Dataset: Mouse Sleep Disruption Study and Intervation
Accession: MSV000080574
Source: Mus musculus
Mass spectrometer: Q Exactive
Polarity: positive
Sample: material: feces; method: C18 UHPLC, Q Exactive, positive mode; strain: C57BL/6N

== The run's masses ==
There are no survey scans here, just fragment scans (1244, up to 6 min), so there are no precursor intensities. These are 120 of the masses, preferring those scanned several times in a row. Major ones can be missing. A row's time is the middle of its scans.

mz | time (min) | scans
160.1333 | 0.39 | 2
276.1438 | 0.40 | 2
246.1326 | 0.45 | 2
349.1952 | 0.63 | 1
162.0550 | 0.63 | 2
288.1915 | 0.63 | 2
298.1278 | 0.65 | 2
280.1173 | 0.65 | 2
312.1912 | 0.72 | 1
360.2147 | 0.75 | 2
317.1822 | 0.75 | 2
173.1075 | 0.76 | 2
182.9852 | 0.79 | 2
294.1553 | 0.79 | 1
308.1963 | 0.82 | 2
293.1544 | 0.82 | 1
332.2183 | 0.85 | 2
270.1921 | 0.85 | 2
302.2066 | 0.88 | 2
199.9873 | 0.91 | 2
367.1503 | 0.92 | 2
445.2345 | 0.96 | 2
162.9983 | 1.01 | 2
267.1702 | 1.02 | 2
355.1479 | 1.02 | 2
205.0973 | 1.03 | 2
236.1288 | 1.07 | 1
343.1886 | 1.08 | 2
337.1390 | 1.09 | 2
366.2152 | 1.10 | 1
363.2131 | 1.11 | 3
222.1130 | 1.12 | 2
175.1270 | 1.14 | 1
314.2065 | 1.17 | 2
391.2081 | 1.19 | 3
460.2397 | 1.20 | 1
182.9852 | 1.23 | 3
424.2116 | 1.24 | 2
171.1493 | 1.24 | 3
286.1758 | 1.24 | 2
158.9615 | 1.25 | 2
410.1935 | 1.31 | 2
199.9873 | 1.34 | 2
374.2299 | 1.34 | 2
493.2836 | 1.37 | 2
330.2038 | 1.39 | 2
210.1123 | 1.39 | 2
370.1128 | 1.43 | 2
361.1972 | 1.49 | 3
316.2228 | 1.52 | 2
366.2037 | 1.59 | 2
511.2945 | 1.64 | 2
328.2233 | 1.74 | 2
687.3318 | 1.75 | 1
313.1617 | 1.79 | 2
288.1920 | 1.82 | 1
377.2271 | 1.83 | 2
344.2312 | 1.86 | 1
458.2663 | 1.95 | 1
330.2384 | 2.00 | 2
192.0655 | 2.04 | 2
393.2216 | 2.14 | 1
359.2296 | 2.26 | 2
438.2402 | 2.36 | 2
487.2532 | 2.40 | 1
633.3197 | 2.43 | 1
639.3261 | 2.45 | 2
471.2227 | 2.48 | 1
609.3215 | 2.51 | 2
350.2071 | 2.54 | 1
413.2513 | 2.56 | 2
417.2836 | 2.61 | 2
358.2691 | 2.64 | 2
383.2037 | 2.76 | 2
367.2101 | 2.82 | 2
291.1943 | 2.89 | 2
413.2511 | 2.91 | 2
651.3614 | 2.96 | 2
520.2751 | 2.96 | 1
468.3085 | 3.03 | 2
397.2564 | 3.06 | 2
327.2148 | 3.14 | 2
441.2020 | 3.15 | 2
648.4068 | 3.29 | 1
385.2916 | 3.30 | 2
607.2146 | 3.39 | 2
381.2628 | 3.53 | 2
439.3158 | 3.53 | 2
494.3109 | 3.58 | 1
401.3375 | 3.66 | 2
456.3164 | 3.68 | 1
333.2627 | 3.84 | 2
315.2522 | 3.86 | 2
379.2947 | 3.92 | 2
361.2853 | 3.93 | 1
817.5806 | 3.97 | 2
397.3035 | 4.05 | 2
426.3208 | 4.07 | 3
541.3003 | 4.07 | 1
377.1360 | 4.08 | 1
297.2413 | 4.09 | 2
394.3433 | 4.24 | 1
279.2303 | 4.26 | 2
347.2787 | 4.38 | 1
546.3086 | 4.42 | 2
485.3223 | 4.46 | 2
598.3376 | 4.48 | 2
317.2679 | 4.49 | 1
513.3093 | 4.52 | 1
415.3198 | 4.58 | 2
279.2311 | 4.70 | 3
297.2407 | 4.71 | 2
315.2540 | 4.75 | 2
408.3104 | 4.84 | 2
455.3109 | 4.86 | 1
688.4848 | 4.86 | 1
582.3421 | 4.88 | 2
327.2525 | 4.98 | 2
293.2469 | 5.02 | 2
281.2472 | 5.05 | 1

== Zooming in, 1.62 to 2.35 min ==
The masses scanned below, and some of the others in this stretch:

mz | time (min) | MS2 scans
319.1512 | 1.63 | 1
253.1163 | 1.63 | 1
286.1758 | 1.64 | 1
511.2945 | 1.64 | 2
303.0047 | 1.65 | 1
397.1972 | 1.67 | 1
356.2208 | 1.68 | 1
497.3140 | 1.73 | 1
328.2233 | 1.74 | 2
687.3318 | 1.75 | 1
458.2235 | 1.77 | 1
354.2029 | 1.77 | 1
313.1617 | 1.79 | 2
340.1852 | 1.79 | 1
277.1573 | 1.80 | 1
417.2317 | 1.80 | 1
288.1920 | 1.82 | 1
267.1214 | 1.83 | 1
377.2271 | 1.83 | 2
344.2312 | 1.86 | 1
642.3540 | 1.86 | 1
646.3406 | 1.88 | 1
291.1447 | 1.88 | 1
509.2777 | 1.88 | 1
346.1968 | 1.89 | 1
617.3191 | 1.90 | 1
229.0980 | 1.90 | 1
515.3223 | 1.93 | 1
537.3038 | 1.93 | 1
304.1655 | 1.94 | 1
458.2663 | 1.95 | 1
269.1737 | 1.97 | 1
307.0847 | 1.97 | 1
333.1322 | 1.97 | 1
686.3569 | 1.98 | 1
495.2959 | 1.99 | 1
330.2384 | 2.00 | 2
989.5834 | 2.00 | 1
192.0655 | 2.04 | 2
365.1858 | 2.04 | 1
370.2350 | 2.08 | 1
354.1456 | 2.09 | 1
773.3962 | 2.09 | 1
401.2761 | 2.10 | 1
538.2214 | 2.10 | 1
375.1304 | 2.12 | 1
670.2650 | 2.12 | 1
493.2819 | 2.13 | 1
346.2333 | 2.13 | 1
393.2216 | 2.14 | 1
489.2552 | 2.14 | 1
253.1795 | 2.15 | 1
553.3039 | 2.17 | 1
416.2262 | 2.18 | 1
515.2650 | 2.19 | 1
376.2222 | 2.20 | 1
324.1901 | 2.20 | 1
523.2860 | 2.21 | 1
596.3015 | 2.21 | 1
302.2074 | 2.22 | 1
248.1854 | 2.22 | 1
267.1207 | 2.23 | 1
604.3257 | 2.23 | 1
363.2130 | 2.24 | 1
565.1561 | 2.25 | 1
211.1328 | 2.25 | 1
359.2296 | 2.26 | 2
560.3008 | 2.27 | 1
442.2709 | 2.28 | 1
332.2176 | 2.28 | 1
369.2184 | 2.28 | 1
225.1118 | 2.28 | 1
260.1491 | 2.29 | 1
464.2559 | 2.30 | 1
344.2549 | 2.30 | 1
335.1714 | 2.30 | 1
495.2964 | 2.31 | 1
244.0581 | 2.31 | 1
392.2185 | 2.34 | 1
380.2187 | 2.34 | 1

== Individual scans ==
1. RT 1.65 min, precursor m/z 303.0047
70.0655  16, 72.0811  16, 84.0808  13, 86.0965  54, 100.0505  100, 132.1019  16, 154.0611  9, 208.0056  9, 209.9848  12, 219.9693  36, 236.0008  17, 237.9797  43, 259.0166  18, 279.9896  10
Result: Likely iron adduct ion: FeC12H11N2O4+. This scan alone may not settle the call.

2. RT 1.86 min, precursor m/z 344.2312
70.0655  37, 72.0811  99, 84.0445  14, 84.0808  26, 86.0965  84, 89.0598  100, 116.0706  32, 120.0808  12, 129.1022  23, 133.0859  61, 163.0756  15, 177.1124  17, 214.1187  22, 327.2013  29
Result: Small ions: 120.0808 C8H10N+, 116.0706 C5H10NO2+, 89.0598 C4H9O2+, 86.0965 C5H12N+, 84.0808 C5H10N+, 84.0445 C4H6NO+, 72.0811 C4H10N+, 70.0655 C4H8N+. No formula scored well. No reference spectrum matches.

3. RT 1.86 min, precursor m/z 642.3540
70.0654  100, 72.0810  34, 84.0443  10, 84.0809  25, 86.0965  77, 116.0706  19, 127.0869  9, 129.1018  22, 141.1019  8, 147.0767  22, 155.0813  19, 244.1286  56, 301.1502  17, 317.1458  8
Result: Small ions: 116.0706 C5H10NO2+, 86.0965 C5H12N+, 84.0809 C5H10N+, 84.0443 C4H6NO+, 72.0810 C4H10N+, 70.0654 C4H8N+. No formula scored well. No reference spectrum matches.

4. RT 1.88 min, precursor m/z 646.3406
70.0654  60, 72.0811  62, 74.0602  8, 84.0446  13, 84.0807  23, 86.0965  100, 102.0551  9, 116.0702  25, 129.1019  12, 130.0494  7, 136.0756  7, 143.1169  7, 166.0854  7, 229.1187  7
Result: Small ions: 130.0494 C5H8NO3+, 116.0702 C5H10NO2+, 102.0551 C4H8NO2+, 86.0965 C5H12N+, 84.0807 C5H10N+, 84.0446 C4H6NO+, 74.0602 C3H8NO+, 72.0811 C4H10N+, 70.0654 C4H8N+. No formula scored well. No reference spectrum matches.

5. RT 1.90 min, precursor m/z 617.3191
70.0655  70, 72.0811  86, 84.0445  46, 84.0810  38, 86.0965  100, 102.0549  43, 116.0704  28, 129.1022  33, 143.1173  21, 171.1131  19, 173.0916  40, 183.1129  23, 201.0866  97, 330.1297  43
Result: Small ions: 116.0704 C5H10NO2+, 102.0549 C4H8NO2+, 86.0965 C5H12N+, 84.0810 C5H10N+, 84.0445 C4H6NO+, 72.0811 C4H10N+, 70.0655 C4H8N+. No formula scored well. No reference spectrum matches.

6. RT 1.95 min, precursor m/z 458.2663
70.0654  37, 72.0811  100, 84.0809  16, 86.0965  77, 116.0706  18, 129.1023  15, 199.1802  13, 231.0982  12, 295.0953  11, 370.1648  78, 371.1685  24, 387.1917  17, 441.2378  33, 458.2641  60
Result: Neutral losses: NH3 to 441.2378. Small ions: 116.0706 C5H10NO2+, 86.0965 C5H12N+, 84.0809 C5H10N+, 72.0811 C4H10N+, 70.0654 C4H8N+. Candidate ion formulas, none certain: C25H36N3O5+, score 0.30. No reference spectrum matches.

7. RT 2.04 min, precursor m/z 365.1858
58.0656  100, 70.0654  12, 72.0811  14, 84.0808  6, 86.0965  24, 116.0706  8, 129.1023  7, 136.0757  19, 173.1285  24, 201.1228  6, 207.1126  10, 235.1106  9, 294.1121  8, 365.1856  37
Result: Small ions: 116.0706 C5H10NO2+, 86.0965 C5H12N+, 84.0808 C5H10N+, 72.0811 C4H10N+, 70.0654 C4H8N+, 58.0656 C3H8N+. Candidate ion formulas, none certain: C22H25N2O3+, score 0.47. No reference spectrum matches.

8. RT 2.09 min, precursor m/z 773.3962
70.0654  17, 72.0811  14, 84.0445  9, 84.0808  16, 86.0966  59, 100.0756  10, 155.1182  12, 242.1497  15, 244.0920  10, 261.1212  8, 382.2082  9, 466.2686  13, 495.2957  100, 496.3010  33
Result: Small ions: 86.0966 C5H12N+, 84.0808 C5H10N+, 84.0445 C4H6NO+, 72.0811 C4H10N+, 70.0654 C4H8N+. No formula scored well. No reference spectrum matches.

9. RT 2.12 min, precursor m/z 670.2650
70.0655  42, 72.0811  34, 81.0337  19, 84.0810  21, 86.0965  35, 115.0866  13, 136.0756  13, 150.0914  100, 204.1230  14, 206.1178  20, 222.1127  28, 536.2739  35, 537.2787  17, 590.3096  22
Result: Neutral losses: SO3 to 590.3096. Small ions: 115.0866 C5H11N2O+, 86.0965 C5H12N+, 84.0810 C5H10N+, 72.0811 C4H10N+, 70.0655 C4H8N+. Candidate ion formulas, none certain: C26H44N3O17+, score 0.16. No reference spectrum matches.

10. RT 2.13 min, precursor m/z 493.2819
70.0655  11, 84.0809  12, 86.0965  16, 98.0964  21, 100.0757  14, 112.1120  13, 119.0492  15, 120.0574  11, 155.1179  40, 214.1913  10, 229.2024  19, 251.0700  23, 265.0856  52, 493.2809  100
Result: [M+H]+ of C28H36N4O4; a weak lead is O=C1C2c3cc(ccc3OC2c2ccc(O)cc2)C2CC(O)=NCCCN1CCCCNCCCN2 or something close to it.
Annotated peaks: m/z 70.0655 C4H8N+ | m/z 84.0809 C5H10N+ | m/z 86.0965 C5H12N+ | m/z 98.0964 C6H12N+ | m/z 100.0757 C5H10NO+ | m/z 112.1120 C7H14N+ | m/z 119.0492 C8H7O+ | m/z 120.0574 C8H8O+• | m/z 155.1179 C8H15N2O+ | m/z 214.1913 C11H24N3O+ | m/z 229.2024 C11H25N4O+ | m/z 251.0700 C16H11O3+ | m/z 265.0856 C17H13O3+ | m/z 493.2809 precursor
Chance of each structure for C28H36N4O4 [M+H]+: O=C1C2c3cc(ccc3OC2c2ccc(O)cc2)C2CC(O)=NCCCN1CCCCNCCCN2 (0.35) | O=C1CC2NCCCNCCCCN(CCCN1)C(=O)C=Cc1ccc(O)c(c1)Oc1ccc2cc1 (0.12) | O=C1CC2NCCCNCCCCN(CCCN1)C(=O)C1c3c(cccc32)OC1c1ccc(O)cc1 (0.11) | O=C1CC2NCCCCNCCCN(CCCN1)C(=O)C1c3cc2ccc3OC1c1ccc(O)cc1 (0.06) | none of these (0.36)

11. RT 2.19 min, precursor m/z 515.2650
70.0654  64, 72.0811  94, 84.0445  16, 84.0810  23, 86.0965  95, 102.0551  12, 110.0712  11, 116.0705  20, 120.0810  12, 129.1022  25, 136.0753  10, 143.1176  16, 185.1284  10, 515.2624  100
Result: Elutes with scan 10, and together they fit one molecule, C28H36N4O4, as [M+H]+ there and [M+Na]+ here. Going by this scan only: Small ions: 120.0810 C8H10N+, 116.0705 C5H10NO2+, 102.0551 C4H8NO2+, 86.0965 C5H12N+, 84.0810 C5H10N+, 84.0445 C4H6NO+, 72.0811 C4H10N+, 70.0654 C4H8N+. No formula scored well. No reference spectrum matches.

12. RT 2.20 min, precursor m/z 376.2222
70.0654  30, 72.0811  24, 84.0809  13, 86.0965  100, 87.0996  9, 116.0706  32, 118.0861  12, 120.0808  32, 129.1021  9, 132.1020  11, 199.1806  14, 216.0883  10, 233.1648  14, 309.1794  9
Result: Tentative composition C20H30N3O4+. This scan alone may not settle the call.
Annotated peaks: m/z 70.0654 C4H8N+ | m/z 72.0811 C4H10N+ | m/z 84.0809 C5H10N+ | m/z 86.0965 C5H12N+ | m/z 116.0706 C5H10NO2+ | m/z 118.0861 C5H12NO2+ | m/z 120.0808 C8H10N+ | m/z 129.1021 C6H13N2O+ | m/z 132.1020 C6H14NO2+ | m/z 199.1806 C11H23N2O+ | m/z 233.1648 C14H21N2O+ | m/z 309.1794 C16H25N2O4+ (C4H5N lost)

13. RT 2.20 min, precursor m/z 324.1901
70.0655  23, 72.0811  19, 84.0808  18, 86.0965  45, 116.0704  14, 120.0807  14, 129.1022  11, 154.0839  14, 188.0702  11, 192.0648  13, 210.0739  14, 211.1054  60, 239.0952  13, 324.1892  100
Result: Tentative composition C14H27N3NaO4+. This scan alone may not settle the call.
Annotated peaks: m/z 70.0655 C4H8N+ | m/z 72.0811 C4H10N+ | m/z 84.0808 C5H10N+ | m/z 86.0965 C5H12N+ | m/z 116.0704 C5H10NO2+ | m/z 120.0807 C8H10N+ | m/z 129.1022 C6H13N2O+ | m/z 154.0839 C6H13NNaO2+ | m/z 210.0739 C8H13NNaO4+ | m/z 211.1054 C8H16N2NaO3+ | m/z 324.1892 precursor

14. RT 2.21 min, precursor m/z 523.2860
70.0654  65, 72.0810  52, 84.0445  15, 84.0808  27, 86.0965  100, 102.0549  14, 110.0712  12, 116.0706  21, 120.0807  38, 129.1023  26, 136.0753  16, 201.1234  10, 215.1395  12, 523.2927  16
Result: Tentative composition C22H40N6NaO7+. Another ion of the same compound would help confirm this.
Annotated peaks: m/z 70.0654 C4H8N+ | m/z 72.0810 C4H10N+ | m/z 84.0445 C4H6NO+ | m/z 84.0808 C5H10N+ | m/z 86.0965 C5H12N+ | m/z 102.0549 C4H8NO2+ | m/z 110.0712 C5H8N3+ | m/z 116.0706 C5H10NO2+ | m/z 120.0807 C8H10N+ | m/z 129.1023 C6H13N2O+ | m/z 136.0753 C8H10NO+

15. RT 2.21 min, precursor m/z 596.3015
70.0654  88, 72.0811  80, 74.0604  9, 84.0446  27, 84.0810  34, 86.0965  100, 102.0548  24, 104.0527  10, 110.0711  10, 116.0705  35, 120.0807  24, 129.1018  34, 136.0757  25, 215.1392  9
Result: Small ions: 120.0807 C8H10N+, 116.0705 C5H10NO2+, 102.0548 C4H8NO2+, 86.0965 C5H12N+, 84.0810 C5H10N+, 84.0446 C4H6NO+, 74.0604 C3H8NO+, 72.0811 C4H10N+, 70.0654 C4H8N+. No formula scored well. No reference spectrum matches.

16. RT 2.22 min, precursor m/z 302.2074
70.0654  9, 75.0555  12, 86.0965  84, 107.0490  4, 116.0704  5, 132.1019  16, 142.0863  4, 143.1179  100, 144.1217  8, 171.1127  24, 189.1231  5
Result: C14H28N3O4+; most likely C14H27N3O4 as [M+H]+. No structure assigned.
Annotated peaks: m/z 70.0654 C4H8N+ | m/z 75.0555 C2H7N2O+ | m/z 86.0965 C5H12N+ | m/z 107.0490 C7H7O+ | m/z 116.0704 C5H10NO2+ | m/z 132.1019 C6H14NO2+ | m/z 142.0863 C7H12NO2+ | m/z 143.1179 C7H15N2O+ | m/z 171.1127 C8H15N2O2+ | m/z 189.1231 C8H17N2O3+
Chance of each structure for C14H27N3O4 [M+H]+: Gly-Ile-Ile, CCC(C)C(NC(=O)C(NC(=O)CN)C(C)CC)C(=O)O (0.17) | Gly-Leu-Ile, CCC(C)C(NC(=O)C(CC(C)C)NC(=O)CN)C(=O)O (0.05) | Gly-Ile-Leu, CCC(C)C(NC(=O)CN)C(=O)NC(CC(C)C)C(=O)O (0.04) | none of these (0.74)

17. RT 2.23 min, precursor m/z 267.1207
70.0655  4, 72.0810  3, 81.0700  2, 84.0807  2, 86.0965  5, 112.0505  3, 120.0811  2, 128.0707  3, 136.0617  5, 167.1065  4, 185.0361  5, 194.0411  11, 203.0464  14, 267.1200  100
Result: Small ions: 120.0811 C8H10N+, 86.0965 C5H12N+, 84.0807 C5H10N+, 81.0700 C6H9+, 72.0810 C4H10N+, 70.0655 C4H8N+. No formula scored well. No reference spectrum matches.

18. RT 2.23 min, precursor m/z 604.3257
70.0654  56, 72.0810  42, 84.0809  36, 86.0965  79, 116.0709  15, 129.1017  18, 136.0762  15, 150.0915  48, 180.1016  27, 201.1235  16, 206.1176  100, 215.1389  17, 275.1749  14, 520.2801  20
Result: Tentative composition C28H50N3O9S+. The call may need more than this one scan.
Annotated peaks: m/z 70.0654 C4H8N+ | m/z 72.0810 C4H10N+ | m/z 84.0809 C5H10N+ | m/z 86.0965 C5H12N+ | m/z 116.0709 C5H10NO2+ | m/z 129.1017 C6H13N2O+ | m/z 136.0762 C8H10NO+ | m/z 150.0915 C9H12NO+ | m/z 180.1016 C10H14NO2+ | m/z 201.1235 C9H17N2O3+ | m/z 206.1176 C12H16NO2+ | m/z 215.1389 C10H19N2O3+ | m/z 275.1749 C16H23N2O2+

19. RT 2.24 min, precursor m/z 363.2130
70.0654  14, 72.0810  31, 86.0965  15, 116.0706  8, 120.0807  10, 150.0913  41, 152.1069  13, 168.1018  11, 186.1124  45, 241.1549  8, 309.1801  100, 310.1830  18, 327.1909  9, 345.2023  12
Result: C16H31N2O7+; most likely C16H30N2O7 as [M+H]+. No structure assigned.
Annotated peaks: m/z 70.0654 C4H8N+ | m/z 72.0810 C4H10N+ | m/z 86.0965 C5H12N+ | m/z 116.0706 C5H10NO2+ | m/z 120.0807 C8H10N+ | m/z 150.0913 C9H12NO+ | m/z 152.1069 C9H14NO+ | m/z 168.1018 C9H14NO2+ | m/z 186.1124 C9H16NO3+ | m/z 241.1549 C12H21N2O3+ | m/z 309.1801 C16H25N2O4+ (3 H2O lost) | m/z 327.1909 C16H27N2O5+ (2 H2O lost) | m/z 345.2023 C16H29N2O6+ (H2O lost)

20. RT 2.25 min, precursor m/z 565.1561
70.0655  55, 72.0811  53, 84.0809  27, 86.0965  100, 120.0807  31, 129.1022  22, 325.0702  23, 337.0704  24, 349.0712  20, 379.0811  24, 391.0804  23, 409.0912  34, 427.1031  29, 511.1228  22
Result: Neutral losses: 3 H2O to 511.1228. Small ions: 120.0807 C8H10N+, 86.0965 C5H12N+, 84.0809 C5H10N+, 72.0811 C4H10N+, 70.0655 C4H8N+. No formula scored well. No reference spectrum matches.

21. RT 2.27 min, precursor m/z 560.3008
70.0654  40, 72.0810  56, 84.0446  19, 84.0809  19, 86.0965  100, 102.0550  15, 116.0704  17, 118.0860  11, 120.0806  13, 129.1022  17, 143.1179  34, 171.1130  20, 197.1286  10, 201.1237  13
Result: Tentative composition C23H42N7O9+. The call may need more than this one scan.
Annotated peaks: m/z 70.0654 C4H8N+ | m/z 72.0810 C4H10N+ | m/z 84.0446 C4H6NO+ | m/z 84.0809 C5H10N+ | m/z 86.0965 C5H12N+ | m/z 102.0550 C4H8NO2+ | m/z 116.0704 C5H10NO2+ | m/z 118.0860 C5H12NO2+ | m/z 120.0806 C8H10N+ | m/z 129.1022 C6H13N2O+ | m/z 143.1179 C7H15N2O+ | m/z 171.1130 C8H15N2O2+ | m/z 197.1286 C10H17N2O2+ | m/z 201.1237 C9H17N2O3+

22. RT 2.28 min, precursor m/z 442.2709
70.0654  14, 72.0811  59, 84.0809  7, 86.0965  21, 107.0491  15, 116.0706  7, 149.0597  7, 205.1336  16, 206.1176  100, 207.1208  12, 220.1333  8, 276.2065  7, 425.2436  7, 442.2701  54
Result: C25H36N3O4+; most likely C25H35N3O4 as [M+H]+. No structure assigned. Class: Phenols.
Annotated peaks: m/z 70.0654 C4H8N+ | m/z 72.0811 C4H10N+ | m/z 84.0809 C5H10N+ | m/z 86.0965 C5H12N+ | m/z 107.0491 C7H7O+ | m/z 116.0706 C5H10NO2+ | m/z 149.0597 C9H9O2+ | m/z 205.1336 C12H17N2O+ | m/z 206.1176 C12H16NO2+ | m/z 220.1333 C13H18NO2+ | m/z 276.2065 C16H26N3O+ | m/z 425.2436 C25H33N2O4+ (NH3 lost) | m/z 442.2701 precursor
Chance of each structure for C25H35N3O4 [M+H]+: NCCCCN(CCCNC(=O)CCc1ccc(O)cc1)C(=O)CCc1ccc(O)cc1 (in silico) (0.09) | O=C(CCc1ccc(O)cc1)NCCCCNCCCNC(=O)CCc1ccc(O)cc1 (in silico) (0.05) | none of these (0.86)

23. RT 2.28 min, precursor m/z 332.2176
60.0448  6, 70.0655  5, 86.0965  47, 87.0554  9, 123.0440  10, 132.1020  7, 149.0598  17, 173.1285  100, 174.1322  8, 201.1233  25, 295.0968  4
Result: C15H30N3O5+; most likely C15H29N3O5 as [M+H]+. No structure assigned. Class: Carboxylic acids and derivatives.
Annotated peaks: m/z 60.0448 C2H6NO+ | m/z 70.0655 C4H8N+ | m/z 86.0965 C5H12N+ | m/z 87.0554 C3H7N2O+ | m/z 123.0440 C7H7O2+ | m/z 132.1020 C6H14NO2+ | m/z 149.0598 C9H9O2+ | m/z 173.1285 C8H17N2O2+ | m/z 201.1233 C9H17N2O3+
Chance of each structure for C15H29N3O5 [M+H]+: Ser-Ile-Ile, CCC(C)C(NC(=O)C(NC(=O)C(N)CO)C(C)CC)C(=O)O (0.16) | Ser-Ile-Leu, CCC(C)C(NC(=O)C(N)CO)C(=O)NC(CC(C)C)C(=O)O (0.10) | Ser-Leu-Leu, CC(C)CC(NC(=O)C(CC(C)C)NC(=O)C(N)CO)C(=O)O (0.04) | Ser-Leu-Ile, CCC(C)C(NC(=O)C(CC(C)C)NC(=O)C(N)CO)C(=O)O (0.04) | none of these (0.66)

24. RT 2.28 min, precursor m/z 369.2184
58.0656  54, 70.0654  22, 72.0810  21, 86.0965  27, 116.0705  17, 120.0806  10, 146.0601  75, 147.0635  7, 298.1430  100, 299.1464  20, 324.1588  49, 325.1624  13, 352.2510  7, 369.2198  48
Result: Small ions: 120.0806 C8H10N+, 116.0705 C5H10NO2+, 86.0965 C5H12N+, 72.0810 C4H10N+, 70.0654 C4H8N+, 58.0656 C3H8N+. Candidate ion formulas, none certain: C22H29N2O3+, score 0.08. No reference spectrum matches.

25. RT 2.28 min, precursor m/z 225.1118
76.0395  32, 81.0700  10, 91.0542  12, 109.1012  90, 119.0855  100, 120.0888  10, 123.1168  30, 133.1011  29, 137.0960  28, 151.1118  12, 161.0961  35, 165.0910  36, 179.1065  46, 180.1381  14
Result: C12H17O4+; most likely C12H16O4 as [M+H]+. No structure assigned.
Annotated peaks: m/z 81.0700 C6H9+ | m/z 91.0542 C7H7+ | m/z 109.1012 C8H13+ | m/z 119.0855 C9H11+ | m/z 123.1168 C9H15+ | m/z 133.1011 C10H13+ (C2H4O4 lost) | m/z 137.0960 C9H13O+ (C3H4O3 lost) | m/z 151.1118 C10H15O+ (C2H2O3 lost) | m/z 161.0961 C11H13O+ (CH2O2 + H2O lost) | m/z 165.0910 C10H13O2+ (C2H4O2 lost) | m/z 179.1065 C11H15O2+ (CH2O2 lost)

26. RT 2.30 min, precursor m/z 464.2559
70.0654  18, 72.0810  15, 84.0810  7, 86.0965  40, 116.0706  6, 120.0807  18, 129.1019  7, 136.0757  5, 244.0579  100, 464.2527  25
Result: Elutes with scan 22, and the two masses fit one molecule, C25H35N3O4, as [M+H]+ there and [M+Na]+ here. Without that clue: Small ions: 120.0807 C8H10N+, 116.0706 C5H10NO2+, 86.0965 C5H12N+, 84.0810 C5H10N+, 72.0810 C4H10N+, 70.0654 C4H8N+. No formula scored well. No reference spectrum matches.

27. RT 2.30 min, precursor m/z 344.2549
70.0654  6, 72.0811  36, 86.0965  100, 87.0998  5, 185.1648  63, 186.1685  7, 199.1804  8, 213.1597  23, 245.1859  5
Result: C17H34N3O4+; most likely C17H33N3O4 as [M+H]+. No structure assigned. Class: Polypeptides.
Annotated peaks: m/z 70.0654 C4H8N+ | m/z 72.0811 C4H10N+ | m/z 86.0965 C5H12N+ | m/z 185.1648 C10H21N2O+ | m/z 199.1804 C11H23N2O+ | m/z 213.1597 C11H21N2O2+ | m/z 245.1859 C12H25N2O3+ (C5H9NO lost)
Chance of each structure for C17H33N3O4 [M+H]+: Val-Ile-Ile, CCC(C)C(NC(=O)C(NC(=O)C(N)C(C)C)C(C)CC)C(=O)O (0.06) | Val-Ile-Leu, CCC(C)C(NC(=O)C(N)C(C)C)C(=O)NC(CC(C)C)C(=O)O (0.04) | Val-Leu-Ile, CCC(C)C(NC(=O)C(CC(C)C)NC(=O)C(N)C(C)C)C(=O)O (0.03) | none of these (0.87)

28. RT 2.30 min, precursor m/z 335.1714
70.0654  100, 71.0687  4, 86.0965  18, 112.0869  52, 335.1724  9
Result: Tentative composition C16H23N4O4+.
Annotated peaks: m/z 70.0654 C4H8N+ | m/z 86.0965 C5H12N+ | m/z 112.0869 C5H10N3+ | m/z 335.1724 precursor

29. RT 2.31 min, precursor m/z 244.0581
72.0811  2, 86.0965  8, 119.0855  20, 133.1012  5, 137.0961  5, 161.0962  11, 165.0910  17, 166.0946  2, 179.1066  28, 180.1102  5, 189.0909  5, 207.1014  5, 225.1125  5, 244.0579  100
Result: Tentative composition C11H11NNaO4+. Another ion of the same compound would help confirm this.

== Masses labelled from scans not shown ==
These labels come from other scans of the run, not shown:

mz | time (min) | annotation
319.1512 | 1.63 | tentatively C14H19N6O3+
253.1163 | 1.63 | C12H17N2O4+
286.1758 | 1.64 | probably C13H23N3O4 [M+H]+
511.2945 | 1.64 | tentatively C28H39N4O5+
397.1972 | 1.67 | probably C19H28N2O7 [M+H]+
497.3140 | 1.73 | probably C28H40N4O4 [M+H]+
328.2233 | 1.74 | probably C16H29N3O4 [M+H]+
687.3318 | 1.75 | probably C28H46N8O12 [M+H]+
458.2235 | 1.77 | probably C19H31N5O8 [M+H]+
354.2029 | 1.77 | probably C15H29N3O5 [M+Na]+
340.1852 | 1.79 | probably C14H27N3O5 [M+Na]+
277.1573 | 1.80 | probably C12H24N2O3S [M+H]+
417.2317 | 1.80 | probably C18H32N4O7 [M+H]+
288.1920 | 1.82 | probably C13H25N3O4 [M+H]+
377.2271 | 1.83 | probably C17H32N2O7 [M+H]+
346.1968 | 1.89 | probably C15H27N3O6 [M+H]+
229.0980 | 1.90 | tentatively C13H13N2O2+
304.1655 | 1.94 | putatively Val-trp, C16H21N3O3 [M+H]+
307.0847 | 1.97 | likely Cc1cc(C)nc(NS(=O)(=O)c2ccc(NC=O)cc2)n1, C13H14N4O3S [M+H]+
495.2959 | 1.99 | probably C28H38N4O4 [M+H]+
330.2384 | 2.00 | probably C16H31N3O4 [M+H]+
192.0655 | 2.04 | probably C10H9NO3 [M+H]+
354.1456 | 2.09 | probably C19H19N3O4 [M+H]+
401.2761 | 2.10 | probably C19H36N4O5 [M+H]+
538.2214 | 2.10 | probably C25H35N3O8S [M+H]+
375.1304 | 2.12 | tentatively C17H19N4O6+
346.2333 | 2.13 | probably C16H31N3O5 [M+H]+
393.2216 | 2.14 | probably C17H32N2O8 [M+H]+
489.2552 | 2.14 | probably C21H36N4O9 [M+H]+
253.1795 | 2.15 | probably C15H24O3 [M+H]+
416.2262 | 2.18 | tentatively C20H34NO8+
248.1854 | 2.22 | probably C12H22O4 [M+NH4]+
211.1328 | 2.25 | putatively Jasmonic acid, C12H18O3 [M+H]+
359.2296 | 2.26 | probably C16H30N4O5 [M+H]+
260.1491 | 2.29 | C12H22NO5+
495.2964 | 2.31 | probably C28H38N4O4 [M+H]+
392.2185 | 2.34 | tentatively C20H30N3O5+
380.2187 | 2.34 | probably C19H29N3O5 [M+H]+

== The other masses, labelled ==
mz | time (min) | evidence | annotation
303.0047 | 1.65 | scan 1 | probably an iron adduct ion
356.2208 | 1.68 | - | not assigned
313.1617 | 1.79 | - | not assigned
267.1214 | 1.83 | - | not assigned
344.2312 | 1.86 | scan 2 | not assigned
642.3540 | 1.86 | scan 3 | not assigned
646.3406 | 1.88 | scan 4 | not assigned
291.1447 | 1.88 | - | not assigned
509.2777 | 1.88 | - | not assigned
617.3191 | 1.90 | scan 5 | not assigned
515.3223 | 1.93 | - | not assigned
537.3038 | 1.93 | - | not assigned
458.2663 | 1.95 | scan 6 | not assigned
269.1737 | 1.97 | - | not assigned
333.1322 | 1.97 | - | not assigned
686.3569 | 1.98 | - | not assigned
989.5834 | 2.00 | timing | probably [2M+H]+ of the molecule that gives 495.2959 (C28H38N4O4)
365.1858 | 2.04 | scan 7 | not assigned
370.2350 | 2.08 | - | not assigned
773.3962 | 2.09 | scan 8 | not assigned
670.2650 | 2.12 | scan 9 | not assigned
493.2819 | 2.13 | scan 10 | tentatively O=C1C2c3cc(ccc3OC2c2ccc(O)cc2)C2CC(O)=NCCCN1CCCCNCCCN2 or an isomer, C28H36N4O4 [M+H]+
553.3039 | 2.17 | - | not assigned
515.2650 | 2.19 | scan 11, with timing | probably [M+Na]+ of the molecule that gives 493.2819 (C28H36N4O4)
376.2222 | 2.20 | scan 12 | tentatively C20H30N3O4+
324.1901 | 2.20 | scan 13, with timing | probably [M+Na]+ of the molecule that gives 302.2074 (C14H27N3O4)
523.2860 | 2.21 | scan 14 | tentatively C22H40N6NaO7+
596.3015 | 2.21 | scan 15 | not assigned
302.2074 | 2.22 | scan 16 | probably C14H27N3O4 [M+H]+
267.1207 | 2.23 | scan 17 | not assigned
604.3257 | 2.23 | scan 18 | tentatively C28H50N3O9S+
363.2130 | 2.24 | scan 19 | probably C16H30N2O7 [M+H]+
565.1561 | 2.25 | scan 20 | not assigned
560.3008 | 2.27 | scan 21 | tentatively C23H42N7O9+
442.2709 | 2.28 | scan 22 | probably C25H35N3O4 [M+H]+
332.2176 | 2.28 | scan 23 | probably C15H29N3O5 [M+H]+
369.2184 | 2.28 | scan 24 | not assigned
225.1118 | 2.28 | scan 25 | probably C12H16O4 [M+H]+
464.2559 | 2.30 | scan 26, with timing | probably [M+Na]+ of the molecule that gives 442.2709 (C25H35N3O4)
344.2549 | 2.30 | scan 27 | probably C17H33N3O4 [M+H]+
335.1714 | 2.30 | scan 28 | tentatively C16H23N4O4+
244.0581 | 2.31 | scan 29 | tentatively C11H11NNaO4+

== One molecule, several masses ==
- At 1.99 min, 2 masses probably come from one molecule, C28H38N4O4: 495.2959 [M+H]+ and 989.5834 [2M+H]+.
- At 2.13 min, 2 masses probably come from one molecule, tentatively O=C1C2c3cc(ccc3OC2c2ccc(O)cc2)C2CC(O)=NCCCN1CCCCNCCCN2 or an isomer (C28H36N4O4): 493.2819 [M+H]+ and 515.2650 [M+Na]+.
- At 2.22 min, 2 masses probably come from one molecule, C14H27N3O4: 302.2074 [M+H]+ and 324.1901 [M+Na]+.
- At 2.28 min, 2 masses probably come from one molecule, C25H35N3O4: 442.2709 [M+H]+ and 464.2559 [M+Na]+.